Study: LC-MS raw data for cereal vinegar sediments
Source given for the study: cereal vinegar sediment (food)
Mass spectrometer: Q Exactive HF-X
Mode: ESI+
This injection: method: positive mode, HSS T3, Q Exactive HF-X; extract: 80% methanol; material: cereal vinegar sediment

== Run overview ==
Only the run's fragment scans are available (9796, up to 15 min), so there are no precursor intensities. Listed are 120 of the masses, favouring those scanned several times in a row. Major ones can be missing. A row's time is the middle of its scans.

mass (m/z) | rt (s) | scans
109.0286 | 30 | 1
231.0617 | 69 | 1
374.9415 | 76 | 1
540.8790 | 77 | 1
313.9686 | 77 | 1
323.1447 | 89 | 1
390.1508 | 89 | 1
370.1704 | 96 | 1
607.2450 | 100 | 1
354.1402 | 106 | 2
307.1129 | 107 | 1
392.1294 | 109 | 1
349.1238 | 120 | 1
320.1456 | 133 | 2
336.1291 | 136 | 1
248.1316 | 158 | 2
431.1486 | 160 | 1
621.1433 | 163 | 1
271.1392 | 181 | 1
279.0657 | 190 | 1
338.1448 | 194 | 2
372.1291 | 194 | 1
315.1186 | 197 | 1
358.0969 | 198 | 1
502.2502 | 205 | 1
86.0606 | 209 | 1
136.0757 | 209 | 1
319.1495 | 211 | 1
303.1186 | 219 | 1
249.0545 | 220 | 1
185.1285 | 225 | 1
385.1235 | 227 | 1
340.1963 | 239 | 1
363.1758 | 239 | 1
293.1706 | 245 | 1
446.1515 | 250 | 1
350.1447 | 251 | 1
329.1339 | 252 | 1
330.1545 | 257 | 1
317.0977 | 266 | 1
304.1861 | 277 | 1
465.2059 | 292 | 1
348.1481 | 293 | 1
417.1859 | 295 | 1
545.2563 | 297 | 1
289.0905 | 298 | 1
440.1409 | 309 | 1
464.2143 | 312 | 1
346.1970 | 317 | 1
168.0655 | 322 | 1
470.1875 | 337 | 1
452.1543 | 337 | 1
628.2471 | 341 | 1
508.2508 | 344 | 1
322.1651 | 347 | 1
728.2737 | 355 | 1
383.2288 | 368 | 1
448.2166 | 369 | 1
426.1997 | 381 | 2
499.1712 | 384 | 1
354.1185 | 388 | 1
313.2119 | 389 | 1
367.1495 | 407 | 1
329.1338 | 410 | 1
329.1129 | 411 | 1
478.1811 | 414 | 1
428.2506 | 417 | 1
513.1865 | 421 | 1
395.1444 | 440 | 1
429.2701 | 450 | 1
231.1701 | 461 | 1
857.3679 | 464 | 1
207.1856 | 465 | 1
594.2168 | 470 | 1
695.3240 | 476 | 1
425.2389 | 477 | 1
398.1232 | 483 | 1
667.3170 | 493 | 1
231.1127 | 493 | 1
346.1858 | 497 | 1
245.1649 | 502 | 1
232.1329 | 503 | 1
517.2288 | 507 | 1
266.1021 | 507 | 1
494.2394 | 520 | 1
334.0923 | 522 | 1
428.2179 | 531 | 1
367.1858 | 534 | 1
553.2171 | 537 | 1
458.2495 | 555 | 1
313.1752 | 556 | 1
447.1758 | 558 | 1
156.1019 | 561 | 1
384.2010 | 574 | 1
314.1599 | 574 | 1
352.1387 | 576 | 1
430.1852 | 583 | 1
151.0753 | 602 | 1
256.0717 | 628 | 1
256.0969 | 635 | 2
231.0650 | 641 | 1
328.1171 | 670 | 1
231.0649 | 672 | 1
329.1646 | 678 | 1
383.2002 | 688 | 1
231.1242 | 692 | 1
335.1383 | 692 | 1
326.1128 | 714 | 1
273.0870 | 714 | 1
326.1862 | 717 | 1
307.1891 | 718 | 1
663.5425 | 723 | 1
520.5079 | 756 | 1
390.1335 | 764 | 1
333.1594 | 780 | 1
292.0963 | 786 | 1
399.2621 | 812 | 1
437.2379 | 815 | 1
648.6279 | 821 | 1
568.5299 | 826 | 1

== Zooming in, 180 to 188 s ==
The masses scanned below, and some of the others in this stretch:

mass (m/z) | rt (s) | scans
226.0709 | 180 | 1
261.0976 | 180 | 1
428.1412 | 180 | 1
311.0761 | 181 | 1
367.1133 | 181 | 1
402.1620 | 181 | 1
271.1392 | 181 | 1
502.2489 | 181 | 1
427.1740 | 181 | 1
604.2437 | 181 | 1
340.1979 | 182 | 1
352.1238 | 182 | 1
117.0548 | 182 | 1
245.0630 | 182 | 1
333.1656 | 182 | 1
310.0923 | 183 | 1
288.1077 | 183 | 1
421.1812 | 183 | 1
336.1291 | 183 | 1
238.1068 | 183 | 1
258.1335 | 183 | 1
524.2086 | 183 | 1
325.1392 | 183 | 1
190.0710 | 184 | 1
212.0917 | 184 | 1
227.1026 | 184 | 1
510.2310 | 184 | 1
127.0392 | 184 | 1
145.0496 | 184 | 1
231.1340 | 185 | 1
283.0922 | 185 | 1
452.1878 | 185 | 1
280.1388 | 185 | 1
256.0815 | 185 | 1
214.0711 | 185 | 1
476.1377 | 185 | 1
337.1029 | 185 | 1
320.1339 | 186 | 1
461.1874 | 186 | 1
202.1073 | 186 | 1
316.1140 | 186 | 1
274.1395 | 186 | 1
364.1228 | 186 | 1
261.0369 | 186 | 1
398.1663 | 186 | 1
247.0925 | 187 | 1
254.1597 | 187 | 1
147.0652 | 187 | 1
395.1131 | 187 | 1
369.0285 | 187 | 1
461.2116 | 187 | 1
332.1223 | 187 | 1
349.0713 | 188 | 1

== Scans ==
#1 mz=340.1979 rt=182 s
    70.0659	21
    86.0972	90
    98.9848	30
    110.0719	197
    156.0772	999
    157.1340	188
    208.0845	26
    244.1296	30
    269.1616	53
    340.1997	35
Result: C15H26N5O4+; most likely C15H25N5O4 as [M+H]+. No structure assigned. Estimated probability 0.95. Likely class: Polypeptides.
Assigned peaks:
86.0972 = C5H12N+
110.0719 = C5H8N3+
156.0772 = C6H10N3O2+
157.1340 = C8H17N2O+
269.1616 = C12H21N4O3+ (loss of C3H5NO)
340.1997 = C15H26N5O4+ precursor
Candidates for C15H25N5O4 [M+H]+, with the chance of each:
CCC(C)C(NC(=O)C(C)N)C(=O)NC(Cc1cnc[nH]1)C(=O)O: 0.46
CC(C)CC(NC(=O)C(C)N)C(=O)NC(Cc1cnc[nH]1)C(=O)O: 0.05
none of these: 0.49

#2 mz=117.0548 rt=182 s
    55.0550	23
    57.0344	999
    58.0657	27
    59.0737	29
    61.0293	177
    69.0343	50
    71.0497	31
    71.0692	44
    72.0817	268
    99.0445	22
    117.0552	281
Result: C5H9O3+; most likely C5H8O3 as [M+H]+. No structure assigned. Estimated probability 0.75.
Assigned peaks:
57.0344 = C3H5O+ (loss of C2H4O2)
61.0293 = C2H5O2+ (loss of C3H4O)
69.0343 = C4H5O+ (loss of CH4O2)
117.0552 = C5H9O3+ precursor

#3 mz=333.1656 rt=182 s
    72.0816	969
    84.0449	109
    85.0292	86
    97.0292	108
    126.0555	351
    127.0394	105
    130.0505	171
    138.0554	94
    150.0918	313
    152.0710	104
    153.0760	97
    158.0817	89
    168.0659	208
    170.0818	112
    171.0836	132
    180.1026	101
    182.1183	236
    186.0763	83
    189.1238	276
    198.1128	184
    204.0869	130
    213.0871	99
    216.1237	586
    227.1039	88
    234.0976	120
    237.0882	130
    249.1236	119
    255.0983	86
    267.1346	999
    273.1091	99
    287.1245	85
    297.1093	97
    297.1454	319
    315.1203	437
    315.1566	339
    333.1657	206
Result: Ion formula probably C14H25N2O7+. Estimated probability 0.83.
Assigned peaks:
72.0816 = C4H10N+
84.0449 = C4H6NO+
85.0292 = C4H5O2+
97.0292 = C5H5O2+
126.0555 = C6H8NO2+
127.0394 = C6H7O3+
130.0505 = C5H8NO3+
138.0554 = C7H8NO2+
150.0918 = C9H12NO+
152.0710 = C8H10NO2+
153.0760 = C5H13O5+
158.0817 = C7H12NO3+
168.0659 = C8H10NO3+
170.0818 = C8H12NO3+
180.1026 = C10H14NO2+
182.1183 = C10H16NO2+
186.0763 = C8H12NO4+
189.1238 = C8H17N2O3+
198.1128 = C10H16NO3+
204.0869 = C8H14NO5+
213.0871 = C9H13N2O4+
216.1237 = C10H18NO4+
227.1039 = C10H15N2O4+
234.0976 = C9H16NO6+ (loss of C5H9NO)
237.0882 = C11H13N2O4+
249.1236 = C13H17N2O3+
255.0983 = C11H15N2O5+
267.1346 = C13H19N2O4+
273.1091 = C11H17N2O6+ (loss of C3H8O)
287.1245 = C12H19N2O6+ (loss of C2H6O)
297.1454 = C14H21N2O5+ (loss of 2 H2O)
315.1566 = C14H23N2O6+ (loss of H2O)
333.1657 = C14H25N2O7+ precursor

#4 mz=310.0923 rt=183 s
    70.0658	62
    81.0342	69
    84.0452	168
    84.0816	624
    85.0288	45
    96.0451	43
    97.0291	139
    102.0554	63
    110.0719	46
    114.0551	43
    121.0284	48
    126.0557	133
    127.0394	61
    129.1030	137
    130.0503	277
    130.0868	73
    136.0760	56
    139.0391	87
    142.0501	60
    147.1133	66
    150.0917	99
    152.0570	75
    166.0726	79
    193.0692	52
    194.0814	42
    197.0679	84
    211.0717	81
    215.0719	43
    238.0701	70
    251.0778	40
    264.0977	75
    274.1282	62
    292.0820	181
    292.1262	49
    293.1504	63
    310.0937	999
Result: Low-mass fragments fit 150.0917 C9H12NO+, 147.1133 C6H15N2O2+, 142.0501 C6H8NO3+, 136.0760 C8H10NO+, 130.0868 C6H12NO2+, 130.0503 C5H8NO3+, 129.1030 C6H13N2O+, 127.0394 C6H7O3+, 126.0557 C6H8NO2+, 114.0551 C5H8NO2+, 110.0719 C5H8N3+, 102.0554 C4H8NO2+, 97.0291 C5H5O2+, 96.0451 C5H6NO+, 85.0288 C4H5O2+, 84.0816 C5H10N+, 84.0452 C4H6NO+, 81.0342 C5H5O+, 70.0658 C4H8N+.

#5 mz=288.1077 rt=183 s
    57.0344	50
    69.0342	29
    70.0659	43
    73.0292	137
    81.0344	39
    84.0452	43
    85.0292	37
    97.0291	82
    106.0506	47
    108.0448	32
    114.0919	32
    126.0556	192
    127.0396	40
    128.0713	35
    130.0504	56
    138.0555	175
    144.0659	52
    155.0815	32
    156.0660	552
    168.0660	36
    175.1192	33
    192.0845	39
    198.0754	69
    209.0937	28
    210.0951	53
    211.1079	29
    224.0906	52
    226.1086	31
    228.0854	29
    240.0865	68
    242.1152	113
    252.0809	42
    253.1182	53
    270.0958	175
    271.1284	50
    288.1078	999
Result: Ion formula probably C12H18NO7+. Estimated probability 0.84.
Assigned peaks:
57.0344 = C3H5O+
69.0342 = C4H5O+
70.0659 = C4H8N+
73.0292 = C3H5O2+
81.0344 = C5H5O+
84.0452 = C4H6NO+
85.0292 = C4H5O2+
97.0291 = C5H5O2+
106.0506 = C3H8NO3+
108.0448 = C6H6NO+
114.0919 = C6H12NO+
126.0556 = C6H8NO2+
127.0396 = C6H7O3+
128.0713 = C6H10NO2+
130.0504 = C5H8NO3+
138.0555 = C7H8NO2+
144.0659 = C6H10NO3+
156.0660 = C7H10NO3+
168.0660 = C8H10NO3+
226.1086 = C11H16NO4+ (loss of CH2O3)
288.1078 = C12H18NO7+ precursor

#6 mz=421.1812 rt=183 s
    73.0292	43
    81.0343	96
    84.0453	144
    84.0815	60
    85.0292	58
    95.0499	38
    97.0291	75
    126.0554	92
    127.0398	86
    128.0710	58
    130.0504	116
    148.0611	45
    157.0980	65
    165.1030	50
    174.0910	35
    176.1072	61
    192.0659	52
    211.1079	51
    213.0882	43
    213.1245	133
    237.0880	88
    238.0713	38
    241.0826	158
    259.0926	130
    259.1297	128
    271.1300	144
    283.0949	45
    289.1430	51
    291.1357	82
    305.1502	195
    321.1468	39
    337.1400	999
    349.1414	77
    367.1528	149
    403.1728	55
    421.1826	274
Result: C17H29N2O10+; most likely C17H28N2O10 as [M+H]+. No structure assigned. Estimated probability 0.84.
Assigned peaks:
73.0292 = C3H5O2+
81.0343 = C5H5O+
84.0453 = C4H6NO+
84.0815 = C5H10N+
85.0292 = C4H5O2+
97.0291 = C5H5O2+
126.0554 = C6H8NO2+
127.0398 = C6H7O3+
128.0710 = C6H10NO2+
130.0504 = C5H8NO3+
148.0611 = C5H10NO4+
157.0980 = C7H13N2O2+
165.1030 = C9H13N2O+
176.1072 = C11H14NO+
192.0659 = C10H10NO3+
211.1079 = C10H15N2O3+
213.0882 = C9H13N2O4+
213.1245 = C10H17N2O3+
241.0826 = C10H13N2O5+
259.0926 = C10H15N2O6+
259.1297 = C11H19N2O5+
271.1300 = C12H19N2O5+
291.1357 = C15H19N2O4+
305.1502 = C16H21N2O4+
337.1400 = C16H21N2O6+
349.1414 = C17H21N2O6+
367.1528 = C17H23N2O7+ (loss of 3 H2O)
403.1728 = C17H27N2O9+ (loss of H2O)
421.1826 = C17H29N2O10+ precursor

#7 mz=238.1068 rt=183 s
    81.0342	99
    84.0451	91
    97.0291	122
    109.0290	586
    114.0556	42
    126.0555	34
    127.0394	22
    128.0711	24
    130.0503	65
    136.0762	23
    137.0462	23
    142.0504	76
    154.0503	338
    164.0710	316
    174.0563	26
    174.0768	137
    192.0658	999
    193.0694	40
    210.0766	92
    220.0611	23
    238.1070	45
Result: C12H16NO4+; most likely C12H15NO4 as [M+H]+. No structure assigned. Estimated probability 0.73.
Assigned peaks:
81.0342 = C5H5O+
84.0451 = C4H6NO+
97.0291 = C5H5O2+
109.0290 = C6H5O2+
114.0556 = C5H8NO2+
130.0503 = C5H8NO3+
142.0504 = C6H8NO3+ (loss of C6H8O)
154.0503 = C7H8NO3+ (loss of C5H8O)
164.0710 = C9H10NO2+ (loss of C3H6O2)
174.0768 = C7H12NO4+ (loss of C5H4)
192.0658 = C10H10NO3+ (loss of C2H6O)
210.0766 = C10H12NO4+ (loss of C2H4)
238.1070 = C12H16NO4+ precursor

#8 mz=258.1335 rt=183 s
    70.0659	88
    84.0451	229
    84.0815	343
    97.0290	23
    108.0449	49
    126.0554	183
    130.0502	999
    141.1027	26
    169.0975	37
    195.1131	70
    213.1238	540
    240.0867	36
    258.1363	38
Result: C12H20NO5+; most likely C12H19NO5 as [M+H]+. No structure assigned. Estimated probability 0.83. Likely class: Carboxylic acids and derivatives.
Assigned peaks:
70.0659 = C4H8N+
84.0451 = C4H6NO+
84.0815 = C5H10N+
108.0449 = C6H6NO+
126.0554 = C6H8NO2+
130.0502 = C5H8NO3+
258.1363 = C12H20NO5+ precursor
Candidates for C12H19NO5 [M+H]+, with the chance of each:
2-(hept-6-enoylamino)pentanedioic acid, C=CCCCCC(=O)NC(CCC(=O)O)C(=O)O: 0.09
CCOC(=O)C1CCC(=O)N1C(=O)OC(C)(C)C: 0.06
2-[[(E)-hept-2-enoyl]amino]pentanedioic acid, CCCCC=CC(=O)NC(CCC(=O)O)C(=O)O: 0.06
none of these: 0.79

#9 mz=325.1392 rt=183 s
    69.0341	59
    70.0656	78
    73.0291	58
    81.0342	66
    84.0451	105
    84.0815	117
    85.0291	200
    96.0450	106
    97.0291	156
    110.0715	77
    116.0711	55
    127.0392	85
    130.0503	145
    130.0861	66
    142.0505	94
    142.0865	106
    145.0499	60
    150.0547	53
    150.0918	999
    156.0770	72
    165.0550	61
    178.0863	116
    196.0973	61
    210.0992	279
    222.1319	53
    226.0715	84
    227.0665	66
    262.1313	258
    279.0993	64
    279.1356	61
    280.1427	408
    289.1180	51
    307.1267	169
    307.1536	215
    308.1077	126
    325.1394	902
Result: Ion formula probably C15H21N2O6+. Estimated probability 0.82. Likely class: Carboxylic acids and derivatives.
Assigned peaks:
69.0341 = C4H5O+
70.0656 = C4H8N+
73.0291 = C3H5O2+
81.0342 = C5H5O+
84.0451 = C4H6NO+
84.0815 = C5H10N+
85.0291 = C4H5O2+
96.0450 = C5H6NO+
97.0291 = C5H5O2+
116.0711 = C5H10NO2+
127.0392 = C6H7O3+
130.0503 = C5H8NO3+
130.0861 = C6H12NO2+
142.0505 = C6H8NO3+
142.0865 = C7H12NO2+
145.0499 = C6H9O4+
150.0547 = C8H8NO2+
150.0918 = C9H12NO+
165.0550 = C9H9O3+
178.0863 = C10H12NO2+
196.0973 = C10H14NO3+
210.0992 = C7H16NO6+
226.0715 = C10H12NO5+ (loss of C5H9NO)
227.0665 = C9H11N2O5+ (loss of C6H10O)
262.1313 = C14H18N2O3+•
279.0993 = C13H15N2O5+ (loss of C2H6O)
279.1356 = C14H19N2O4+ (loss of CH2O2)
280.1427 = C14H20N2O4+•
325.1394 = C15H21N2O6+ precursor

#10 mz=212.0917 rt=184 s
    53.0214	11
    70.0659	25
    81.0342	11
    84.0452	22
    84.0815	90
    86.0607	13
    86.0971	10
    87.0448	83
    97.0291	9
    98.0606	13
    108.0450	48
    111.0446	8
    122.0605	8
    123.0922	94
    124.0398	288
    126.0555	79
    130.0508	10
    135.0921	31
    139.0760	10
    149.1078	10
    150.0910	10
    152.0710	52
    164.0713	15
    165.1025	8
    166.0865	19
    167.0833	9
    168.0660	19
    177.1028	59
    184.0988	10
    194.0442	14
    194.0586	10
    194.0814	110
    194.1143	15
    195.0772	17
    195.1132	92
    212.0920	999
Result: C10H14NO4+; most likely C10H13NO4 as [M+H]+. No structure assigned. Estimated probability 0.92.
Assigned peaks:
70.0659 = C4H8N+
84.0452 = C4H6NO+
84.0815 = C5H10N+
86.0607 = C4H8NO+
87.0448 = C4H7O2+
98.0606 = C5H8NO+
108.0450 = C6H6NO+
124.0398 = C6H6NO2+ (loss of C4H8O2)
126.0555 = C6H8NO2+ (loss of C4H6O2)
152.0710 = C8H10NO2+ (loss of C2H4O2)
164.0713 = C9H10NO2+ (loss of CH4O2)
166.0865 = C9H12NO2+ (loss of CH2O2)
168.0660 = C8H10NO3+ (loss of C2H4O)
194.0814 = C10H12NO3+ (loss of H2O)
212.0920 = C10H14NO4+ precursor

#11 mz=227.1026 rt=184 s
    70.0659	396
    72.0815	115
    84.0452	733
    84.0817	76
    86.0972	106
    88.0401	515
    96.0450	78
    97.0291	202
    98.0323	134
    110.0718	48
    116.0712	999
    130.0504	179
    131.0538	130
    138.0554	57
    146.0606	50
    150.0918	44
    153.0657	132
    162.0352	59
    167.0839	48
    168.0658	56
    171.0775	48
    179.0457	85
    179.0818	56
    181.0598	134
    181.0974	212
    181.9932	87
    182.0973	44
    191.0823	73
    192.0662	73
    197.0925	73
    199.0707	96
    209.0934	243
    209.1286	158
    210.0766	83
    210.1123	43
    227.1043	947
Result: The ion is C10H15N2O4+. Estimated probability 1.00. Likely class: Carboxylic acids and derivatives.
Assigned peaks:
70.0659 = C4H8N+
72.0815 = C4H10N+
84.0452 = C4H6NO+
84.0817 = C5H10N+
86.0972 = C5H12N+
88.0401 = C3H6NO2+
96.0450 = C5H6NO+
97.0291 = C5H5O2+
116.0712 = C5H10NO2+
130.0504 = C5H8NO3+ (loss of C5H7NO)
138.0554 = C7H8NO2+ (loss of C3H7NO2)
146.0606 = C9H8NO+
150.0918 = C9H12NO+ (loss of CH3NO3)
153.0657 = C7H9N2O2+ (loss of C3H6O2)
168.0658 = C8H10NO3+ (loss of C2H5NO)
171.0775 = C7H11N2O3+ (loss of C3H4O)
179.0457 = C8H7N2O3+
179.0818 = C9H11N2O2+ (loss of CH4O2)
181.0974 = C9H13N2O2+ (loss of CH2O2)
191.0823 = C10H11N2O2+ (loss of 2 H2O)
192.0662 = C10H10NO3+ (loss of H2O + NH3)
197.0925 = C9H13N2O3+ (loss of CH2O)
209.0934 = C10H13N2O3+ (loss of H2O)
210.0766 = C10H12NO4+ (loss of NH3)
227.1043 = C10H15N2O4+ precursor

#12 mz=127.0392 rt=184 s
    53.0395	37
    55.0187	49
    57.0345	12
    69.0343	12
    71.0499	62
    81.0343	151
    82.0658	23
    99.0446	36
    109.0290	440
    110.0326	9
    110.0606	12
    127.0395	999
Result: The ion is C6H7O3+. Estimated probability 1.00.
Assigned peaks:
53.0395 = C4H5+ (loss of C2H2O3)
55.0187 = C3H3O+ (loss of C3H4O2)
71.0499 = C4H7O+ (loss of C2O2)
81.0343 = C5H5O+ (loss of CH2O2)
99.0446 = C5H7O2+ (loss of CO)
109.0290 = C6H5O2+ (loss of H2O)
127.0395 = C6H7O3+ precursor

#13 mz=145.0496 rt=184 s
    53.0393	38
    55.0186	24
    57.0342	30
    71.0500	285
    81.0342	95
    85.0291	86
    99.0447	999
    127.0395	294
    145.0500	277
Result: The ion is C6H9O4+. Estimated probability 1.00.
Assigned peaks:
71.0500 = C4H7O+ (loss of C2H2O3)
81.0342 = C5H5O+ (loss of CH2O2 + H2O)
85.0291 = C4H5O2+ (loss of C2H4O2)
99.0447 = C5H7O2+ (loss of CH2O2)
127.0395 = C6H7O3+ (loss of H2O)
145.0500 = C6H9O4+ precursor

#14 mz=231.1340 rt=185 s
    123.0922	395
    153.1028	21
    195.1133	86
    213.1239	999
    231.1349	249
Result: C10H19N2O4+; most likely C10H18N2O4 as [M+H]+. No structure assigned. Estimated probability 0.85.
Assigned peaks:
123.0922 = C7H11N2+
195.1133 = C10H15N2O2+ (loss of 2 H2O)
213.1239 = C10H17N2O3+ (loss of H2O)
231.1349 = C10H19N2O4+ precursor

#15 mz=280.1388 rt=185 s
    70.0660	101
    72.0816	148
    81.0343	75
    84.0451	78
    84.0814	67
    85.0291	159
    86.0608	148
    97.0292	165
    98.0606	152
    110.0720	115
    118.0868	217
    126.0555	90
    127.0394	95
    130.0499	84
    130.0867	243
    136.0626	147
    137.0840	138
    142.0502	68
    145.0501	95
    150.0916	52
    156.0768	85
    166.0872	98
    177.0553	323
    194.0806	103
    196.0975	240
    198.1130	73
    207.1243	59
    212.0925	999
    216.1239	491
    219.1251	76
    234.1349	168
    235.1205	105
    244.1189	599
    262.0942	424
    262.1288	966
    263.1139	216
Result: The ion is C11H22NO7+. Estimated probability 1.00. Likely class: Carboxylic acids and derivatives.
Assigned peaks:
70.0660 = C4H8N+
72.0816 = C4H10N+
81.0343 = C5H5O+
84.0451 = C4H6NO+
84.0814 = C5H10N+
85.0291 = C4H5O2+
86.0608 = C4H8NO+
97.0292 = C5H5O2+
98.0606 = C5H8NO+
118.0868 = C5H12NO2+
126.0555 = C6H8NO2+
127.0394 = C6H7O3+
130.0499 = C5H8NO3+
130.0867 = C6H12NO2+
137.0840 = C8H11NO+•
142.0502 = C6H8NO3+
145.0501 = C6H9O4+
150.0916 = C9H12NO+
166.0872 = C9H12NO2+
177.0553 = C10H9O3+
196.0975 = C10H14NO3+
198.1130 = C10H16NO3+
207.1243 = C9H19O5+ (loss of C2H3NO2)
212.0925 = C10H14NO4+
216.1239 = C10H18NO4+ (loss of CH2O2 + H2O)
234.1349 = C10H20NO5+ (loss of CH2O2)
244.1189 = C11H18NO5+ (loss of 2 H2O)
262.1288 = C11H20NO6+ (loss of H2O)
263.1139 = C11H19O7+ (loss of NH3)

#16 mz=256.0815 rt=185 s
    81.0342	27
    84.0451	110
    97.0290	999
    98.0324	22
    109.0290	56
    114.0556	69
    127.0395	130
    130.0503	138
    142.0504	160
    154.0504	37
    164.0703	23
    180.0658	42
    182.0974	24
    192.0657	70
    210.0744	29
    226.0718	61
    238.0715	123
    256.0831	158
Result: The ion is C11H14NO6+. Estimated probability 0.99. Likely class: Carboxylic acids and derivatives.
Assigned peaks:
84.0451 = C4H6NO+
97.0290 = C5H5O2+
109.0290 = C6H5O2+
114.0556 = C5H8NO2+
127.0395 = C6H7O3+
130.0503 = C5H8NO3+
142.0504 = C6H8NO3+
180.0658 = C9H10NO3+ (loss of C2H4O3)
192.0657 = C10H10NO3+ (loss of CH2O2 + H2O)
226.0718 = C10H12NO5+ (loss of CH2O)
238.0715 = C11H12NO5+ (loss of H2O)
256.0831 = C11H14NO6+ precursor

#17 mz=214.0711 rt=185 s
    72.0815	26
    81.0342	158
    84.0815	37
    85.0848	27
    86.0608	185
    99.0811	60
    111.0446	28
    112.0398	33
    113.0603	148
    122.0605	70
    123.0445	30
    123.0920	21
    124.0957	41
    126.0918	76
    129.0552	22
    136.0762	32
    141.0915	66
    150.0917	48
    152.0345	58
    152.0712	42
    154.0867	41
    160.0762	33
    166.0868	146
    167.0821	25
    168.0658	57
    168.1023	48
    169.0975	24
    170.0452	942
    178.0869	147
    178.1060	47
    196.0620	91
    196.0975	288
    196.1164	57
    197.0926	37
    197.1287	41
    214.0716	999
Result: The ion is C9H12NO5+. Estimated probability 0.99.
Assigned peaks:
81.0342 = C5H5O+
86.0608 = C4H8NO+
99.0811 = C6H11O+
113.0603 = C6H9O2+
122.0605 = C7H8NO+ (loss of C2H4O4)
126.0918 = C7H12NO+ (loss of C2O4)
152.0345 = C7H6NO3+ (loss of C2H6O2)
152.0712 = C8H10NO2+ (loss of CH2O3)
168.0658 = C8H10NO3+ (loss of CH2O2)
170.0452 = C7H8NO4+ (loss of C2H4O)
196.0620 = C9H10NO4+ (loss of H2O)
214.0716 = C9H12NO5+ precursor

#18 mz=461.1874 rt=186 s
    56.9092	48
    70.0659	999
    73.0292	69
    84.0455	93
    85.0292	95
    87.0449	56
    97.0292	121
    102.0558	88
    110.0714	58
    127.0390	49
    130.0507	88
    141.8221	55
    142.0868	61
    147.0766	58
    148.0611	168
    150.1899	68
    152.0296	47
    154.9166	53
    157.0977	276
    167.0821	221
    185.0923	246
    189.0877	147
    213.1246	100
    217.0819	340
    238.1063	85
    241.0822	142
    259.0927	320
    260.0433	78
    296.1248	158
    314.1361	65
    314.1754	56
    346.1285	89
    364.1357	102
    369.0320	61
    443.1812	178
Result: C18H29N4O10+; most likely C18H28N4O10 as [M+H]+. No structure assigned. Estimated probability 0.99.
Assigned peaks:
70.0659 = C4H8N+
73.0292 = C3H5O2+
84.0455 = C4H6NO+
85.0292 = C4H5O2+
87.0449 = C4H7O2+
97.0292 = C5H5O2+
102.0558 = C4H8NO2+
110.0714 = C5H8N3+
127.0390 = C6H7O3+
130.0507 = C5H8NO3+
142.0868 = C7H12NO2+
147.0766 = C5H11N2O3+
148.0611 = C5H10NO4+
157.0977 = C7H13N2O2+
167.0821 = C8H11N2O2+
185.0923 = C8H13N2O3+
189.0877 = C7H13N2O4+
213.1246 = C10H17N2O3+
217.0819 = C8H13N2O5+
241.0822 = C10H13N2O5+
259.0927 = C10H15N2O6+
296.1248 = C13H18N3O5+
314.1361 = C13H20N3O6+
364.1357 = C13H22N3O9+ (loss of C5H7NO)

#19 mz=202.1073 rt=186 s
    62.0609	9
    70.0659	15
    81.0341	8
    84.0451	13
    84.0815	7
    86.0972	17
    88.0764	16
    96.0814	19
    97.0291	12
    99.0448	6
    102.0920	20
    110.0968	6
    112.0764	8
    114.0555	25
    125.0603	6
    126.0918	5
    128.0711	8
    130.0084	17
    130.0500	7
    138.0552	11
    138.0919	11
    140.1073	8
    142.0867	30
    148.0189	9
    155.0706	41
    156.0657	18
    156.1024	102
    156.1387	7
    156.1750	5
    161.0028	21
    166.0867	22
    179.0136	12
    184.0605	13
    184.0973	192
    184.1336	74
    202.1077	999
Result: The ion is C9H16NO4+. Estimated probability 1.00.
Assigned peaks:
62.0609 = C2H8NO+
70.0659 = C4H8N+
84.0451 = C4H6NO+
86.0972 = C5H12N+
88.0764 = C4H10NO+
96.0814 = C6H10N+
97.0291 = C5H5O2+
102.0920 = C5H12NO+
112.0764 = C6H10NO+ (loss of C3H6O3)
114.0555 = C5H8NO2+ (loss of C4H8O2)
128.0711 = C6H10NO2+ (loss of C3H6O2)
138.0552 = C7H8NO2+
138.0919 = C8H12NO+ (loss of CH2O2 + H2O)
140.1073 = C8H14NO+ (loss of CH2O3)
142.0867 = C7H12NO2+ (loss of C2H4O2)
155.0706 = C8H11O3+ (loss of CH5NO)
156.0657 = C7H10NO3+ (loss of C2H6O)
156.1024 = C8H14NO2+ (loss of CH2O2)
166.0867 = C9H12NO2+ (loss of 2 H2O)
184.0973 = C9H14NO3+ (loss of H2O)
202.1077 = C9H16NO4+ precursor

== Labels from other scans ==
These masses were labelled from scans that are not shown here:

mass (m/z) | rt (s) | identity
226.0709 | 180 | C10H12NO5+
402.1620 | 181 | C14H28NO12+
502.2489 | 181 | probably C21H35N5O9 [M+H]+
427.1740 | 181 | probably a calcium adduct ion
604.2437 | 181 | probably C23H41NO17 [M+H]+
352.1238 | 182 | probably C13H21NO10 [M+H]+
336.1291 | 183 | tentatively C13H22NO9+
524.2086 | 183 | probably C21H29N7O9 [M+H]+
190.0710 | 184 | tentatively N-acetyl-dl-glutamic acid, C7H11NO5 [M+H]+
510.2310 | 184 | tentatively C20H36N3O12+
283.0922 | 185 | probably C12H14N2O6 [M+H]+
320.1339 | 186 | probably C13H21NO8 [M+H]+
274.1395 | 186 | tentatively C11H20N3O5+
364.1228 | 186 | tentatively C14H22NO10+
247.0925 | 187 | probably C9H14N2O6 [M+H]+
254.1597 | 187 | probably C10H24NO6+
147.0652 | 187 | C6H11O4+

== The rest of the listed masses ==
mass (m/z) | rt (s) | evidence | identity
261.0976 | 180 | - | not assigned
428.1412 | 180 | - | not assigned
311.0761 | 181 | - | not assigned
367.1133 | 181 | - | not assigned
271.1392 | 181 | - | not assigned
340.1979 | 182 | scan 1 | probably C15H25N5O4 [M+H]+
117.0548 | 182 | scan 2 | probably C5H8O3 [M+H]+
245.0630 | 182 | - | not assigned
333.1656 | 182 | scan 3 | tentatively C14H25N2O7+
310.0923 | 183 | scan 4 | not assigned
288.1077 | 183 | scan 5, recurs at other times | tentatively C12H18NO7+ (perhaps background, or a peak's tail)
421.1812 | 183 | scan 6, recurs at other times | probably C17H28N2O10 [M+H]+ (perhaps background, or a peak's tail)
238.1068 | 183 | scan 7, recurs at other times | probably C12H15NO4 [M+H]+ (perhaps background, or a peak's tail)
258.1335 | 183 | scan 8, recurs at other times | probably C12H19NO5 [M+H]+ (perhaps background, or a peak's tail)
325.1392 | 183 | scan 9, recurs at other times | tentatively C15H21N2O6+ (perhaps background, or a peak's tail)
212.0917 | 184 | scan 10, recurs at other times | probably C10H13NO4 [M+H]+ (perhaps background, or a peak's tail)
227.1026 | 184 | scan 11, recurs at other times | C10H15N2O4+ (perhaps background, or a peak's tail)
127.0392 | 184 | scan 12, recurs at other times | C6H7O3+ (perhaps background, or a peak's tail)
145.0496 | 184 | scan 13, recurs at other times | C6H9O4+ (perhaps background, or a peak's tail)
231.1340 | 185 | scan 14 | probably C10H18N2O4 [M+H]+
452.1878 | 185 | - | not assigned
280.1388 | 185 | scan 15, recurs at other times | C11H22NO7+ (perhaps background, or a peak's tail)
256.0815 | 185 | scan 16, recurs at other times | C11H14NO6+ (perhaps background, or a peak's tail)
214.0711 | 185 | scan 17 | C9H12NO5+
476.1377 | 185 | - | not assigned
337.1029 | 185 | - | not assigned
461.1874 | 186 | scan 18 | probably C18H28N4O10 [M+H]+
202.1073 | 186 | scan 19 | C9H16NO4+
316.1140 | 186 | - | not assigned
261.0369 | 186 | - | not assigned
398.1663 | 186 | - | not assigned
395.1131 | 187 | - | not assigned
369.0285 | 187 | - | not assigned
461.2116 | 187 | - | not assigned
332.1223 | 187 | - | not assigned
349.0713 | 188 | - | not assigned